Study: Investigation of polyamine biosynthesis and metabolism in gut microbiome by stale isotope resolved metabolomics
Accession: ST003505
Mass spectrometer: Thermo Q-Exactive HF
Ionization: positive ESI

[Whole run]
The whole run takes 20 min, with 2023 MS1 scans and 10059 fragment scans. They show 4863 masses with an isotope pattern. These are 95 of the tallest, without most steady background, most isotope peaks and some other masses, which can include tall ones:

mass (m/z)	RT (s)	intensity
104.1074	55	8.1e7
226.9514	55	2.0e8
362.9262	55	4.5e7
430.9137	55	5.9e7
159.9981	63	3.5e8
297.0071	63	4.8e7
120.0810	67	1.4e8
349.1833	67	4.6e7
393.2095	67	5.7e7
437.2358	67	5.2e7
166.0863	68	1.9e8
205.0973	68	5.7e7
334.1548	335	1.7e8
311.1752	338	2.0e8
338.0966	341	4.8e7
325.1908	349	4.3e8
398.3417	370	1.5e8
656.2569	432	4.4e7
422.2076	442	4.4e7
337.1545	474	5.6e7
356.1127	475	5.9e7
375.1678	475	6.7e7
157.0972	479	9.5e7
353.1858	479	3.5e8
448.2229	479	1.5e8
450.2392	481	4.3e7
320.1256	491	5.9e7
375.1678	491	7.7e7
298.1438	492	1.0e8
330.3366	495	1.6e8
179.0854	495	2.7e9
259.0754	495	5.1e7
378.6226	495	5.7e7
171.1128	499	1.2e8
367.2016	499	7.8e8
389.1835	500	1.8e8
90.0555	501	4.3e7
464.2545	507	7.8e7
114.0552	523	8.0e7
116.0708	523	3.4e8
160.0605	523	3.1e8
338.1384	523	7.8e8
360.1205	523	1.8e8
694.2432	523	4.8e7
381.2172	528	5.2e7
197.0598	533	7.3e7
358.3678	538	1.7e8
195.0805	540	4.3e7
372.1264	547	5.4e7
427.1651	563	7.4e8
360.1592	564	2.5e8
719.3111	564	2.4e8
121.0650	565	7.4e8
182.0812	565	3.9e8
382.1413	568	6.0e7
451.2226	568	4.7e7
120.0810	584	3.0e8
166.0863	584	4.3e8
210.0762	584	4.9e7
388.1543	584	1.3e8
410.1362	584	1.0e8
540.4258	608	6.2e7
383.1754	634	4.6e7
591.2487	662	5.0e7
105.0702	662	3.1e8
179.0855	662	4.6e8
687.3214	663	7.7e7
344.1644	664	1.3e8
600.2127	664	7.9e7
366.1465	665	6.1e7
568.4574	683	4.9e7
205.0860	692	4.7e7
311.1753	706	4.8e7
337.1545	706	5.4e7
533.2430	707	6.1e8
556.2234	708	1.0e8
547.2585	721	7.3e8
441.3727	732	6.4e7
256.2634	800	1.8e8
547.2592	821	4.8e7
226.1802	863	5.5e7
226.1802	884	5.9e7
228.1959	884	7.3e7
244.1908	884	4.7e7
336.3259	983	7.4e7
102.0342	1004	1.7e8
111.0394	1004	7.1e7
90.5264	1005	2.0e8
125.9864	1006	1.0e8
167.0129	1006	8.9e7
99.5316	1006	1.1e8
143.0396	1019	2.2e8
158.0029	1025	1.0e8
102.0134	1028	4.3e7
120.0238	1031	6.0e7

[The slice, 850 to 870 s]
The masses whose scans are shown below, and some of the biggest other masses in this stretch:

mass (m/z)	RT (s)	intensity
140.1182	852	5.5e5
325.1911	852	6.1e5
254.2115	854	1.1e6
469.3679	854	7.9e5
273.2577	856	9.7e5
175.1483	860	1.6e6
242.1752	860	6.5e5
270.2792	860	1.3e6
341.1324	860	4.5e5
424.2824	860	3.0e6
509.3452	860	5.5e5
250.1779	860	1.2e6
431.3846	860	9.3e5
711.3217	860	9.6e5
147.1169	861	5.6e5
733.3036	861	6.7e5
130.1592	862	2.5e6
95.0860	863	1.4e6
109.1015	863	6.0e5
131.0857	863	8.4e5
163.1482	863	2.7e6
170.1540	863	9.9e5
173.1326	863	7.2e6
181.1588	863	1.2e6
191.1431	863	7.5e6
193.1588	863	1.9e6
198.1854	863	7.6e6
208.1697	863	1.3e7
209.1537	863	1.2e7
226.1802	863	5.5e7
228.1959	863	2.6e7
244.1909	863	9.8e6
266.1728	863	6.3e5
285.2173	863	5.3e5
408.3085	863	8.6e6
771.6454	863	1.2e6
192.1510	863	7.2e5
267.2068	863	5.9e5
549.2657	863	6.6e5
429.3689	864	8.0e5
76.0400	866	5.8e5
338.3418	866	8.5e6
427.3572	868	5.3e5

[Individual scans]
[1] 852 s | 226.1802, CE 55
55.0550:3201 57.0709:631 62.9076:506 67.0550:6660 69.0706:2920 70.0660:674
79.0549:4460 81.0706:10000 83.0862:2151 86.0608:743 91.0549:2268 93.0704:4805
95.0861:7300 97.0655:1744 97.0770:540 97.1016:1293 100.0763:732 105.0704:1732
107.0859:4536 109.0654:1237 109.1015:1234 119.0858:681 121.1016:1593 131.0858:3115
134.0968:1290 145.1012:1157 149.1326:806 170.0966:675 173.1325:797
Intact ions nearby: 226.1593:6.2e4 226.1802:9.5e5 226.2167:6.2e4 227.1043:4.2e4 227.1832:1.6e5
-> Ion formula C13H24NO2+; adduct and structure open.
Assigned peaks:
- 55.0550 C4H7+
- 57.0709 C4H9+
- 67.0550 C5H7+
- 69.0706 C5H9+
- 70.0660 C4H8N+
- 79.0549 C6H7+
- 81.0706 C6H9+
- 83.0862 C6H11+
- 86.0608 C4H8NO+
- 91.0549 C7H7+
- 93.0704 C7H9+
- 95.0861 C7H11+
- 97.0655 C6H9O+
- 97.1016 C7H13+
- 100.0763 C5H10NO+
- 105.0704 C8H9+
- 107.0859 C8H11+
- 109.0654 C7H9O+
- 109.1015 C8H13+
- 119.0858 C9H11+
- 121.1016 C9H13+
- 131.0858 C10H11+
- 145.1012 C11H13+
- 149.1326 C11H17+ (loss of C2H7NO2)
- 173.1325 C13H17+ (loss of 2 H2O + NH3)

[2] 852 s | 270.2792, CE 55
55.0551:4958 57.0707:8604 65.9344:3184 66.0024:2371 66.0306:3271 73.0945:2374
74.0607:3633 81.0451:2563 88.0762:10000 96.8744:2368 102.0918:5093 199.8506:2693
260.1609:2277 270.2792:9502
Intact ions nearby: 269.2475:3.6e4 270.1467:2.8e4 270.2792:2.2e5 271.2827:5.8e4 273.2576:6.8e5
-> Ion C17H36NO+, likely [M+H]+ of C17H35NO; structure open.
Ranked candidates for C17H35NO [M+H]+:
- Heptadecanamide, CCCCCCCCCCCCCCCCC(N)=O 13%
- Capsi-amide, CC(=O)NCCCCCCCCCCCCC(C)C 8%
- none of these 79%
Assigned peaks:
- 55.0551 C4H7+
- 57.0707 C4H9+
- 74.0607 C3H8NO+
- 88.0762 C4H10NO+
- 102.0918 C5H12NO+
- 270.2792 C17H36NO+ (precursor)

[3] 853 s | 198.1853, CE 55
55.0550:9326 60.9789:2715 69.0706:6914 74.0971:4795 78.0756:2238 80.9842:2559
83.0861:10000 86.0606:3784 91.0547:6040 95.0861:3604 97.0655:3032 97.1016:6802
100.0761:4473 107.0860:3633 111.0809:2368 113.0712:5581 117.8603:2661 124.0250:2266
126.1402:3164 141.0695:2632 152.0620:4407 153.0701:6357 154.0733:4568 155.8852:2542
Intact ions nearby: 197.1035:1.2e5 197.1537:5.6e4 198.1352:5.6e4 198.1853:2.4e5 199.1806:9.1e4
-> Ion formula C12H24NO+; adduct and structure open.
Ranked candidates for C12H23NO [M+H]+:
- Azacyclotridecan-2-one, O=C1CCCCCCCCCCCN1 11%
- N-Octyl-2-pyrrolidone, CCCCCCCCN1CCCC1=O 5%
- none of these 84%
Assigned peaks:
- 55.0550 C4H7+
- 69.0706 C5H9+
- 74.0971 C4H12N+
- 83.0861 C6H11+
- 86.0606 C4H8NO+
- 91.0547 C7H7+
- 95.0861 C7H11+
- 97.0655 C6H9O+
- 97.1016 C7H13+
- 100.0761 C5H10NO+ (loss of C7H14)
- 107.0860 C8H11+
- 111.0809 C7H11O+ (loss of C5H13N)

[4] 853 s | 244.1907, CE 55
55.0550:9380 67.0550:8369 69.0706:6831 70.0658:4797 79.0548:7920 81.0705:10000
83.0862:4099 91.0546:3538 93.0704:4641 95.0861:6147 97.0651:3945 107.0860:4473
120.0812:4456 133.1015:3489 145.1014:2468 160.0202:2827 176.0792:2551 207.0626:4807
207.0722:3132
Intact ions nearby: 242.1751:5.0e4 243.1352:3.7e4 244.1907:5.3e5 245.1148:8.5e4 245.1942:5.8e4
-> Ion C13H26NO3+, likely [M+H]+ of C13H25NO3; structure open.
Assigned peaks:
- 55.0550 C4H7+
- 67.0550 C5H7+
- 69.0706 C5H9+
- 70.0658 C4H8N+
- 79.0548 C6H7+
- 81.0705 C6H9+
- 83.0862 C6H11+
- 91.0546 C7H7+
- 93.0704 C7H9+
- 95.0861 C7H11+
- 97.0651 C6H9O+
- 107.0860 C8H11+
- 120.0812 C8H10N+
- 133.1015 C10H13+
- 145.1014 C11H13+

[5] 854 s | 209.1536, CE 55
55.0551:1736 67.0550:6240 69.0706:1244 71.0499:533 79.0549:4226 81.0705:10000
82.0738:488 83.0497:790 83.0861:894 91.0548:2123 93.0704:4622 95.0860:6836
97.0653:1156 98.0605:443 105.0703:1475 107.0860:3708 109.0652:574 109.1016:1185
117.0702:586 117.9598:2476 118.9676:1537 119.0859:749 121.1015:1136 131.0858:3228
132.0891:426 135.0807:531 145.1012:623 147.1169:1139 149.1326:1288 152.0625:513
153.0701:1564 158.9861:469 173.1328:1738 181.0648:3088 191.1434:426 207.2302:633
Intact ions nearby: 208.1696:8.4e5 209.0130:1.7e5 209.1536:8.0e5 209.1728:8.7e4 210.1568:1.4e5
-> Appears at about the same time as scan 1, and together they fit one molecule, C13H20O2, as [M+NH4]+ there and [M+H]+ here. The ion is then C13H21O2+.
Assigned peaks:
- 55.0551 C4H7+
- 67.0550 C5H7+
- 69.0706 C5H9+
- 71.0499 C4H7O+
- 79.0549 C6H7+
- 81.0705 C6H9+
- 83.0497 C5H7O+
- 83.0861 C6H11+
- 91.0548 C7H7+
- 93.0704 C7H9+
- 95.0860 C7H11+
- 97.0653 C6H9O+
- 105.0703 C8H9+
- 107.0860 C8H11+
- 109.0652 C7H9O+
- 109.1016 C8H13+
- 119.0859 C9H11+ (loss of C4H10O2)
- 121.1015 C9H13+ (loss of C4H8O2)
- 131.0858 C10H11+
- 135.0807 C9H11O+ (loss of C4H10O)
- 145.1012 C11H13+
- 147.1169 C11H15+ (loss of C2H6O2)
- 149.1326 C11H17+ (loss of C2H4O2)
- 173.1328 C13H17+ (loss of 2 H2O)
- 191.1434 C13H19O+ (loss of H2O)

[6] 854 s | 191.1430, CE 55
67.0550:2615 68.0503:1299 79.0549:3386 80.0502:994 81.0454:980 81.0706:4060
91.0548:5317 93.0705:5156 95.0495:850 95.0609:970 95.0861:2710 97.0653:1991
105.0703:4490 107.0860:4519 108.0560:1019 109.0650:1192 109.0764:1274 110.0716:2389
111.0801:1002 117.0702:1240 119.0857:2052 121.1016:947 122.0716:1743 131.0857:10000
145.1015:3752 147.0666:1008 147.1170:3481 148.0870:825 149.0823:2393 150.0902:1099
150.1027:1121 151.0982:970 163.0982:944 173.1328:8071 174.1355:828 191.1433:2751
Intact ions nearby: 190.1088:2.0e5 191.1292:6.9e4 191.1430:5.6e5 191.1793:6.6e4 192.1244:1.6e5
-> Comes out with scan 1, and together they fit one molecule, C13H20O2, as [M+NH4]+ there and [M+H-H2O]+ here. So this ion is probably C13H19O+.
Assigned peaks:
- 67.0550 C5H7+
- 79.0549 C6H7+
- 81.0706 C6H9+
- 91.0548 C7H7+
- 93.0705 C7H9+ (loss of C6H10O)
- 95.0495 C6H7O+ (loss of C7H12)
- 95.0861 C7H11+ (loss of C6H8O)
- 97.0653 C6H9O+ (loss of C7H10)
- 105.0703 C8H9+ (loss of C5H10O)
- 107.0860 C8H11+ (loss of C5H8O)
- 109.0650 C7H9O+ (loss of C6H10)
- 111.0801 C7H11O+ (loss of C6H8)
- 117.0702 C9H9+ (loss of C4H10O)
- 119.0857 C9H11+ (loss of C4H8O)
- 121.1016 C9H13+ (loss of C4H6O)
- 131.0857 C10H11+ (loss of C3H8O)
- 145.1015 C11H13+ (loss of C2H6O)
- 147.1170 C11H15+ (loss of C2H4O)
- 173.1328 C13H17+ (loss of H2O)
- 191.1433 C13H19O+ (precursor)

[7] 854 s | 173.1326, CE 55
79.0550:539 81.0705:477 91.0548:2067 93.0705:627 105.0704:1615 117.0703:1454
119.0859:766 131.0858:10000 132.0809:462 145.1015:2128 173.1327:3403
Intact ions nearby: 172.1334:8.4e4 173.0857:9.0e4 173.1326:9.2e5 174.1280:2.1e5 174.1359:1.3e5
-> Elutes with scan 1, and the two masses fit one molecule, C13H20O2, as [M+NH4]+ there and [M+H-2H2O]+ here. That would make the ion C13H17+.
Assigned peaks:
- 79.0550 C6H7+ (loss of C7H10)
- 81.0705 C6H9+ (loss of C7H8)
- 91.0548 C7H7+ (loss of C6H10)
- 93.0705 C7H9+ (loss of C6H8)
- 105.0704 C8H9+ (loss of C5H8)
- 117.0703 C9H9+ (loss of C4H8)
- 119.0859 C9H11+ (loss of C4H6)
- 131.0858 C10H11+ (loss of C3H6)
- 145.1015 C11H13+ (loss of C2H4)
- 173.1327 C13H17+ (precursor)

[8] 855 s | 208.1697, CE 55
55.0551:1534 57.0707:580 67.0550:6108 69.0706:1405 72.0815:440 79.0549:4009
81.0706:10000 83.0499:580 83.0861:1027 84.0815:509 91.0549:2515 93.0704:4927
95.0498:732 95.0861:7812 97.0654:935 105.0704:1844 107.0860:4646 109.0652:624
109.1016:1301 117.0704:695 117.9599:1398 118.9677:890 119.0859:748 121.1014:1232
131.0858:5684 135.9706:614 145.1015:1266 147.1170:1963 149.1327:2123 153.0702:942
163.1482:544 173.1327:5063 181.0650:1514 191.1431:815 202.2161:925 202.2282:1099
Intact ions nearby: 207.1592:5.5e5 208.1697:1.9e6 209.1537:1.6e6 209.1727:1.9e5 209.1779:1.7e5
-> Ion formula C13H22NO+; adduct and structure open.
Assigned peaks:
- 55.0551 C4H7+
- 57.0707 C4H9+
- 67.0550 C5H7+
- 69.0706 C5H9+
- 72.0815 C4H10N+
- 79.0549 C6H7+
- 81.0706 C6H9+
- 83.0499 C5H7O+
- 83.0861 C6H11+
- 84.0815 C5H10N+
- 91.0549 C7H7+
- 93.0704 C7H9+
- 95.0498 C6H7O+
- 95.0861 C7H11+
- 97.0654 C6H9O+
- 105.0704 C8H9+
- 107.0860 C8H11+
- 109.0652 C7H9O+ (loss of C6H13N)
- 109.1016 C8H13+ (loss of C5H9NO)
- 119.0859 C9H11+ (loss of C4H11NO)
- 121.1014 C9H13+ (loss of C4H9NO)
- 131.0858 C10H11+
- 145.1015 C11H13+
- 147.1170 C11H15+ (loss of C2H7NO)
- 149.1327 C11H17+ (loss of C2H5NO)
- 163.1482 C12H19+ (loss of CH3NO)
- 173.1327 C13H17+ (loss of H2O + NH3)
- 191.1431 C13H19O+ (loss of NH3)

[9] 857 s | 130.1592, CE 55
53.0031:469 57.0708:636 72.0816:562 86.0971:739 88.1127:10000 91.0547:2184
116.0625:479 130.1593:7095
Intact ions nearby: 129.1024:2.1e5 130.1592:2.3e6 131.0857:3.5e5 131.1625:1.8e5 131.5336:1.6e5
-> Ion formula C8H20N+; adduct and structure open.
Assigned peaks:
- 57.0708 C4H9+ (loss of C4H11N)
- 72.0816 C4H10N+ (loss of C4H10)
- 86.0971 C5H12N+ (loss of C3H8)
- 88.1127 C5H14N+ (loss of C3H6)
- 130.1593 C8H20N+ (precursor)

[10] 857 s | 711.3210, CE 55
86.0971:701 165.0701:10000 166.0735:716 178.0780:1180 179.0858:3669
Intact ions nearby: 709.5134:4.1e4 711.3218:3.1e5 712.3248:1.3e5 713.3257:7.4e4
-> By mass alone: 86.0971 C5H12N+.

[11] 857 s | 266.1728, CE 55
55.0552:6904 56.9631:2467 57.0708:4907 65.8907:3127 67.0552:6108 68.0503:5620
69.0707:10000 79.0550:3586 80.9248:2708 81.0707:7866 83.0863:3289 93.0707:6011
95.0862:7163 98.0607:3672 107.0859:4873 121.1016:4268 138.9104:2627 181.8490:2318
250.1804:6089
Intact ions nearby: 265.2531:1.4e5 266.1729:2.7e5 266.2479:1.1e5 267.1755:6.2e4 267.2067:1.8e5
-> Elutes with scan 4, and together they fit one molecule, C13H25NO3, as [M+H]+ there and [M+Na]+ here. So this ion is probably C13H25NNaO3+.
Assigned peaks:
- 55.0552 C4H7+
- 57.0708 C4H9+
- 67.0552 C5H7+
- 68.0503 C4H6N+
- 69.0707 C5H9+
- 79.0550 C6H7+
- 81.0707 C6H9+
- 83.0863 C6H11+
- 93.0707 C7H9+
- 95.0862 C7H11+
- 98.0607 C5H8NO+
- 107.0859 C8H11+
- 121.1016 C9H13+

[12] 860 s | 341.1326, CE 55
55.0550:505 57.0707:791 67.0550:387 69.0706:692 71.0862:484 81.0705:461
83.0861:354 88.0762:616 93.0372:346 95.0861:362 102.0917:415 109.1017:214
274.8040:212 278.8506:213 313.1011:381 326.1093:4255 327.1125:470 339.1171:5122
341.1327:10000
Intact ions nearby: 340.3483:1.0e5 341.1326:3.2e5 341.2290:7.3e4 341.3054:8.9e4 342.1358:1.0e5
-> By mass alone: 102.0917 C5H12NO+, 95.0861 C7H11+, 88.0762 C4H10NO+, 83.0861 C6H11+, 81.0705 C6H9+, 71.0862 C5H11+, 69.0706 C5H9+. Ranked ion formulas (unconfirmed): C19H21N2O2S+ 0.11.

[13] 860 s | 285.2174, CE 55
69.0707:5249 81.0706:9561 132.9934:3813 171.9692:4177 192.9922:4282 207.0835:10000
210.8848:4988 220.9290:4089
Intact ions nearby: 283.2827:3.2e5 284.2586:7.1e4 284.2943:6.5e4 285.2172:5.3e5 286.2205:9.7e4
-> Ion formula C15H29N2O3+; adduct and structure open. This ion alone may not settle the call. Much of the strong signal is not assigned to this ion.

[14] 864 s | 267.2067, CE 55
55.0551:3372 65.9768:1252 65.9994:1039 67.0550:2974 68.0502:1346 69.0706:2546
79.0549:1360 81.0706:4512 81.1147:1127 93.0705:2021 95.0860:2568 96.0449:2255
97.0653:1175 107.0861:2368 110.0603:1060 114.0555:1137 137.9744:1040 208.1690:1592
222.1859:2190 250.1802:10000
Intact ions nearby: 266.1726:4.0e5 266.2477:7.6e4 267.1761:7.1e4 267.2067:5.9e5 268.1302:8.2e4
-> Tentative composition C15H27N2O2+.
Assigned peaks:
- 55.0551 C4H7+
- 67.0550 C5H7+
- 68.0502 C4H6N+
- 69.0706 C5H9+
- 79.0549 C6H7+
- 81.0706 C6H9+
- 93.0705 C7H9+
- 95.0860 C7H11+
- 96.0449 C5H6NO+
- 97.0653 C6H9O+
- 107.0861 C8H11+
- 110.0603 C6H8NO+
- 114.0555 C5H8NO2+
- 222.1859 C14H24NO+ (loss of CH3NO)
- 250.1802 C15H24NO2+ (loss of NH3)

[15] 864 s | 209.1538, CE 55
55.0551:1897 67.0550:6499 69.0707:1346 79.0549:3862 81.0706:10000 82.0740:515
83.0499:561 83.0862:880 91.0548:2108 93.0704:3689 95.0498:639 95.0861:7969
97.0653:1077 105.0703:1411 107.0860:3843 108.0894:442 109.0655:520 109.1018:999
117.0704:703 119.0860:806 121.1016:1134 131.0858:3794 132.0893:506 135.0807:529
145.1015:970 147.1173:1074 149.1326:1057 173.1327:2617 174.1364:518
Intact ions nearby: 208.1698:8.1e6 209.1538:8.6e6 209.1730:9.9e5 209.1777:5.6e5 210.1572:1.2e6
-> This mass peaks at the same time as that of scan 1, and together they fit one molecule, C13H20O2, as [M+NH4]+ there and [M+H]+ here. So this ion is probably C13H21O2+.
Assigned peaks:
- 55.0551 C4H7+
- 67.0550 C5H7+
- 69.0707 C5H9+
- 79.0549 C6H7+
- 81.0706 C6H9+
- 83.0499 C5H7O+
- 83.0862 C6H11+
- 91.0548 C7H7+
- 93.0704 C7H9+
- 95.0498 C6H7O+
- 95.0861 C7H11+
- 97.0653 C6H9O+
- 105.0703 C8H9+
- 107.0860 C8H11+
- 109.0655 C7H9O+
- 109.1018 C8H13+
- 119.0860 C9H11+ (loss of C4H10O2)
- 121.1016 C9H13+ (loss of C4H8O2)
- 131.0858 C10H11+
- 135.0807 C9H11O+ (loss of C4H10O)
- 145.1015 C11H13+
- 147.1173 C11H15+ (loss of C2H6O2)
- 149.1326 C11H17+ (loss of C2H4O2)
- 173.1327 C13H17+ (loss of 2 H2O)

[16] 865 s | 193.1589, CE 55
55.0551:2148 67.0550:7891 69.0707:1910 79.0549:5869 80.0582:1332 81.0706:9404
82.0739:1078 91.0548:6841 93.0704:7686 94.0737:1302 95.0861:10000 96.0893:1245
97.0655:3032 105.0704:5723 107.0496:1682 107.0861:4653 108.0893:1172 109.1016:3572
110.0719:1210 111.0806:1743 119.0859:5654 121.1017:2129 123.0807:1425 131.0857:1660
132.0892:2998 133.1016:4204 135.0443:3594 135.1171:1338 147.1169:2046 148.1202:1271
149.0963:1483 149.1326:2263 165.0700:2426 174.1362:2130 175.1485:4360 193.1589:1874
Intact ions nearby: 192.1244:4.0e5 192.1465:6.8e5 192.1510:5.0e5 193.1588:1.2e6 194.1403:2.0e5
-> Ion formula C13H21O+; adduct and structure open.
Assigned peaks:
- 55.0551 C4H7+
- 67.0550 C5H7+
- 69.0707 C5H9+
- 79.0549 C6H7+
- 81.0706 C6H9+
- 91.0548 C7H7+
- 93.0704 C7H9+
- 95.0861 C7H11+ (loss of C6H10O)
- 97.0655 C6H9O+ (loss of C7H12)
- 105.0704 C8H9+ (loss of C5H12O)
- 107.0496 C7H7O+ (loss of C6H14)
- 107.0861 C8H11+ (loss of C5H10O)
- 109.1016 C8H13+ (loss of C5H8O)
- 111.0806 C7H11O+ (loss of C6H10)
- 119.0859 C9H11+ (loss of C4H10O)
- 121.1017 C9H13+ (loss of C4H8O)
- 123.0807 C8H11O+ (loss of C5H10)
- 131.0857 C10H11+
- 133.1016 C10H13+ (loss of C3H8O)
- 135.1171 C10H15+ (loss of C3H6O)
- 147.1169 C11H15+ (loss of C2H6O)
- 149.0963 C10H13O+ (loss of C3H8)
- 149.1326 C11H17+ (loss of C2H4O)
- 175.1485 C13H19+ (loss of H2O)
- 193.1589 C13H21O+ (precursor)

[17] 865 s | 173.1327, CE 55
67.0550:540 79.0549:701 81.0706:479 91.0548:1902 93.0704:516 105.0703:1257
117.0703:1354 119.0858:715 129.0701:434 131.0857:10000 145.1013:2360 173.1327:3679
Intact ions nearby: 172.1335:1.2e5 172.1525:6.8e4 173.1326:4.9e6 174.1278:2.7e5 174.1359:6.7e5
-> This mass peaks at the same time as that of scan 1, and together they fit one molecule, C13H20O2, as [M+NH4]+ there and [M+H-2H2O]+ here. That would make the ion C13H17+.
Assigned peaks:
- 67.0550 C5H7+
- 79.0549 C6H7+ (loss of C7H10)
- 81.0706 C6H9+ (loss of C7H8)
- 91.0548 C7H7+ (loss of C6H10)
- 93.0704 C7H9+ (loss of C6H8)
- 105.0703 C8H9+ (loss of C5H8)
- 117.0703 C9H9+ (loss of C4H8)
- 119.0858 C9H11+ (loss of C4H6)
- 129.0701 C10H9+ (loss of C3H8)
- 131.0857 C10H11+ (loss of C3H6)
- 145.1013 C11H13+ (loss of C2H4)
- 173.1327 C13H17+ (precursor)

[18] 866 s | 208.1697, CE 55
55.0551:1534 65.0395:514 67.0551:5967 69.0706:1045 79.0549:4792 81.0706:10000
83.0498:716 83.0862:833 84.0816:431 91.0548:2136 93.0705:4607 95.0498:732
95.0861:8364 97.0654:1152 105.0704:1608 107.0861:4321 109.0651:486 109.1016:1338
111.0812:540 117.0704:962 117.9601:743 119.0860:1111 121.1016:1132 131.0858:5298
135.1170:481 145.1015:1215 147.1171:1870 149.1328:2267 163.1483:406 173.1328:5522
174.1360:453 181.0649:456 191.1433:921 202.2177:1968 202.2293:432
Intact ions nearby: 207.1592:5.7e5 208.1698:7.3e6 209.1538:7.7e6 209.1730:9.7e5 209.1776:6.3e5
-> Ion formula C13H22NO+; adduct and structure open.
Assigned peaks:
- 55.0551 C4H7+
- 65.0395 C5H5+
- 67.0551 C5H7+
- 69.0706 C5H9+
- 79.0549 C6H7+
- 81.0706 C6H9+
- 83.0498 C5H7O+
- 83.0862 C6H11+
- 84.0816 C5H10N+
- 91.0548 C7H7+
- 93.0705 C7H9+
- 95.0498 C6H7O+
- 95.0861 C7H11+
- 97.0654 C6H9O+
- 105.0704 C8H9+
- 107.0861 C8H11+
- 109.0651 C7H9O+ (loss of C6H13N)
- 109.1016 C8H13+ (loss of C5H9NO)
- 111.0812 C7H11O+ (loss of C6H11N)
- 119.0860 C9H11+ (loss of C4H11NO)
- 121.1016 C9H13+ (loss of C4H9NO)
- 131.0858 C10H11+
- 135.1170 C10H15+ (loss of C3H7NO)
- 145.1015 C11H13+
- 147.1171 C11H15+ (loss of C2H7NO)
- 149.1328 C11H17+ (loss of C2H5NO)
- 163.1483 C12H19+ (loss of CH3NO)
- 173.1328 C13H17+ (loss of H2O + NH3)
- 191.1433 C13H19O+ (loss of NH3)

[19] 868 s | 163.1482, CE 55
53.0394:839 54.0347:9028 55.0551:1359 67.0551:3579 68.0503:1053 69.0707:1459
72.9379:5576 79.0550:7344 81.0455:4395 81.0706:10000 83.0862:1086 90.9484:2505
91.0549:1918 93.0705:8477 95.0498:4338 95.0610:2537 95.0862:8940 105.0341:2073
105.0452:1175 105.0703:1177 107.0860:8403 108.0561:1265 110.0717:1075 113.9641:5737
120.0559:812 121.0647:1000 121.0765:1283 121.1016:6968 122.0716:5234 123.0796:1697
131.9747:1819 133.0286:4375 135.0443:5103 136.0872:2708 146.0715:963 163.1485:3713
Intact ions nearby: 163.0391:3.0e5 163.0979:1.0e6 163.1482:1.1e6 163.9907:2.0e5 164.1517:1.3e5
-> Ion formula C12H19+; adduct and structure open. The spectrum may be mixed.

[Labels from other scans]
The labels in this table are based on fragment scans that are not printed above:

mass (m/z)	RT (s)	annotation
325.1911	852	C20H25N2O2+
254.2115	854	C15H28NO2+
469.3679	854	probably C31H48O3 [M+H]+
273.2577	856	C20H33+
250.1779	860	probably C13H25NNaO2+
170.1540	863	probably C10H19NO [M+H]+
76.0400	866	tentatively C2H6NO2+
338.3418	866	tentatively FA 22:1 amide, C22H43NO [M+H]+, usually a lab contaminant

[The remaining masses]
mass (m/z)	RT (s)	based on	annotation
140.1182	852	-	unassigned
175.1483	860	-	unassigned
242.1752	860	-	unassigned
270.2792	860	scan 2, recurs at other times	probably C17H35NO [M+H]+ (perhaps background, or a peak's tail)
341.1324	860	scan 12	unassigned
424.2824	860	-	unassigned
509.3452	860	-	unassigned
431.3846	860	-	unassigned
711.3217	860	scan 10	unassigned
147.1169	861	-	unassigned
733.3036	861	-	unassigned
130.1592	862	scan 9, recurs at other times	C8H20N+ (perhaps background, or a peak's tail)
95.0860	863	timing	probably an in-source fragment of the molecule that gives 244.1909 (C13H25NO3)
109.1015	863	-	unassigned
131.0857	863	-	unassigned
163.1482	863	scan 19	probably C12H19+ (the spectrum may be mixed)
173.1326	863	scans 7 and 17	C13H17+
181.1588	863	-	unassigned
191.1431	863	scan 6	C13H19O+
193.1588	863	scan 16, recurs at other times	C13H21O+ (perhaps background, or a peak's tail)
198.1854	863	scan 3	C12H24NO+
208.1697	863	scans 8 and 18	C13H22NO+
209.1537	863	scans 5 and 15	C13H21O2+
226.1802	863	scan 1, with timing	probably [M+H-H2O]+ of the molecule that gives 244.1909 (C13H25NO3)
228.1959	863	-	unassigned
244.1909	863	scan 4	probably C13H25NO3 [M+H]+
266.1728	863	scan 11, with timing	probably [M+Na]+ of the molecule that gives 244.1909 (C13H25NO3)
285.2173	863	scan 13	probably C15H29N2O3+ (the spectrum may be mixed)
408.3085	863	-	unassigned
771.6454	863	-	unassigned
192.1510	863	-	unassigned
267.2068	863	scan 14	tentatively C15H27N2O2+
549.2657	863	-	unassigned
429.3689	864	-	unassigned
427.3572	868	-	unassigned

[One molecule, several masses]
- At 863 s, 4 masses probably come from one molecule, C13H25NO3: 244.1909 [M+H]+, 266.1728 [M+Na]+, 226.1802 [M+H-H2O]+ and 95.0860 fragment.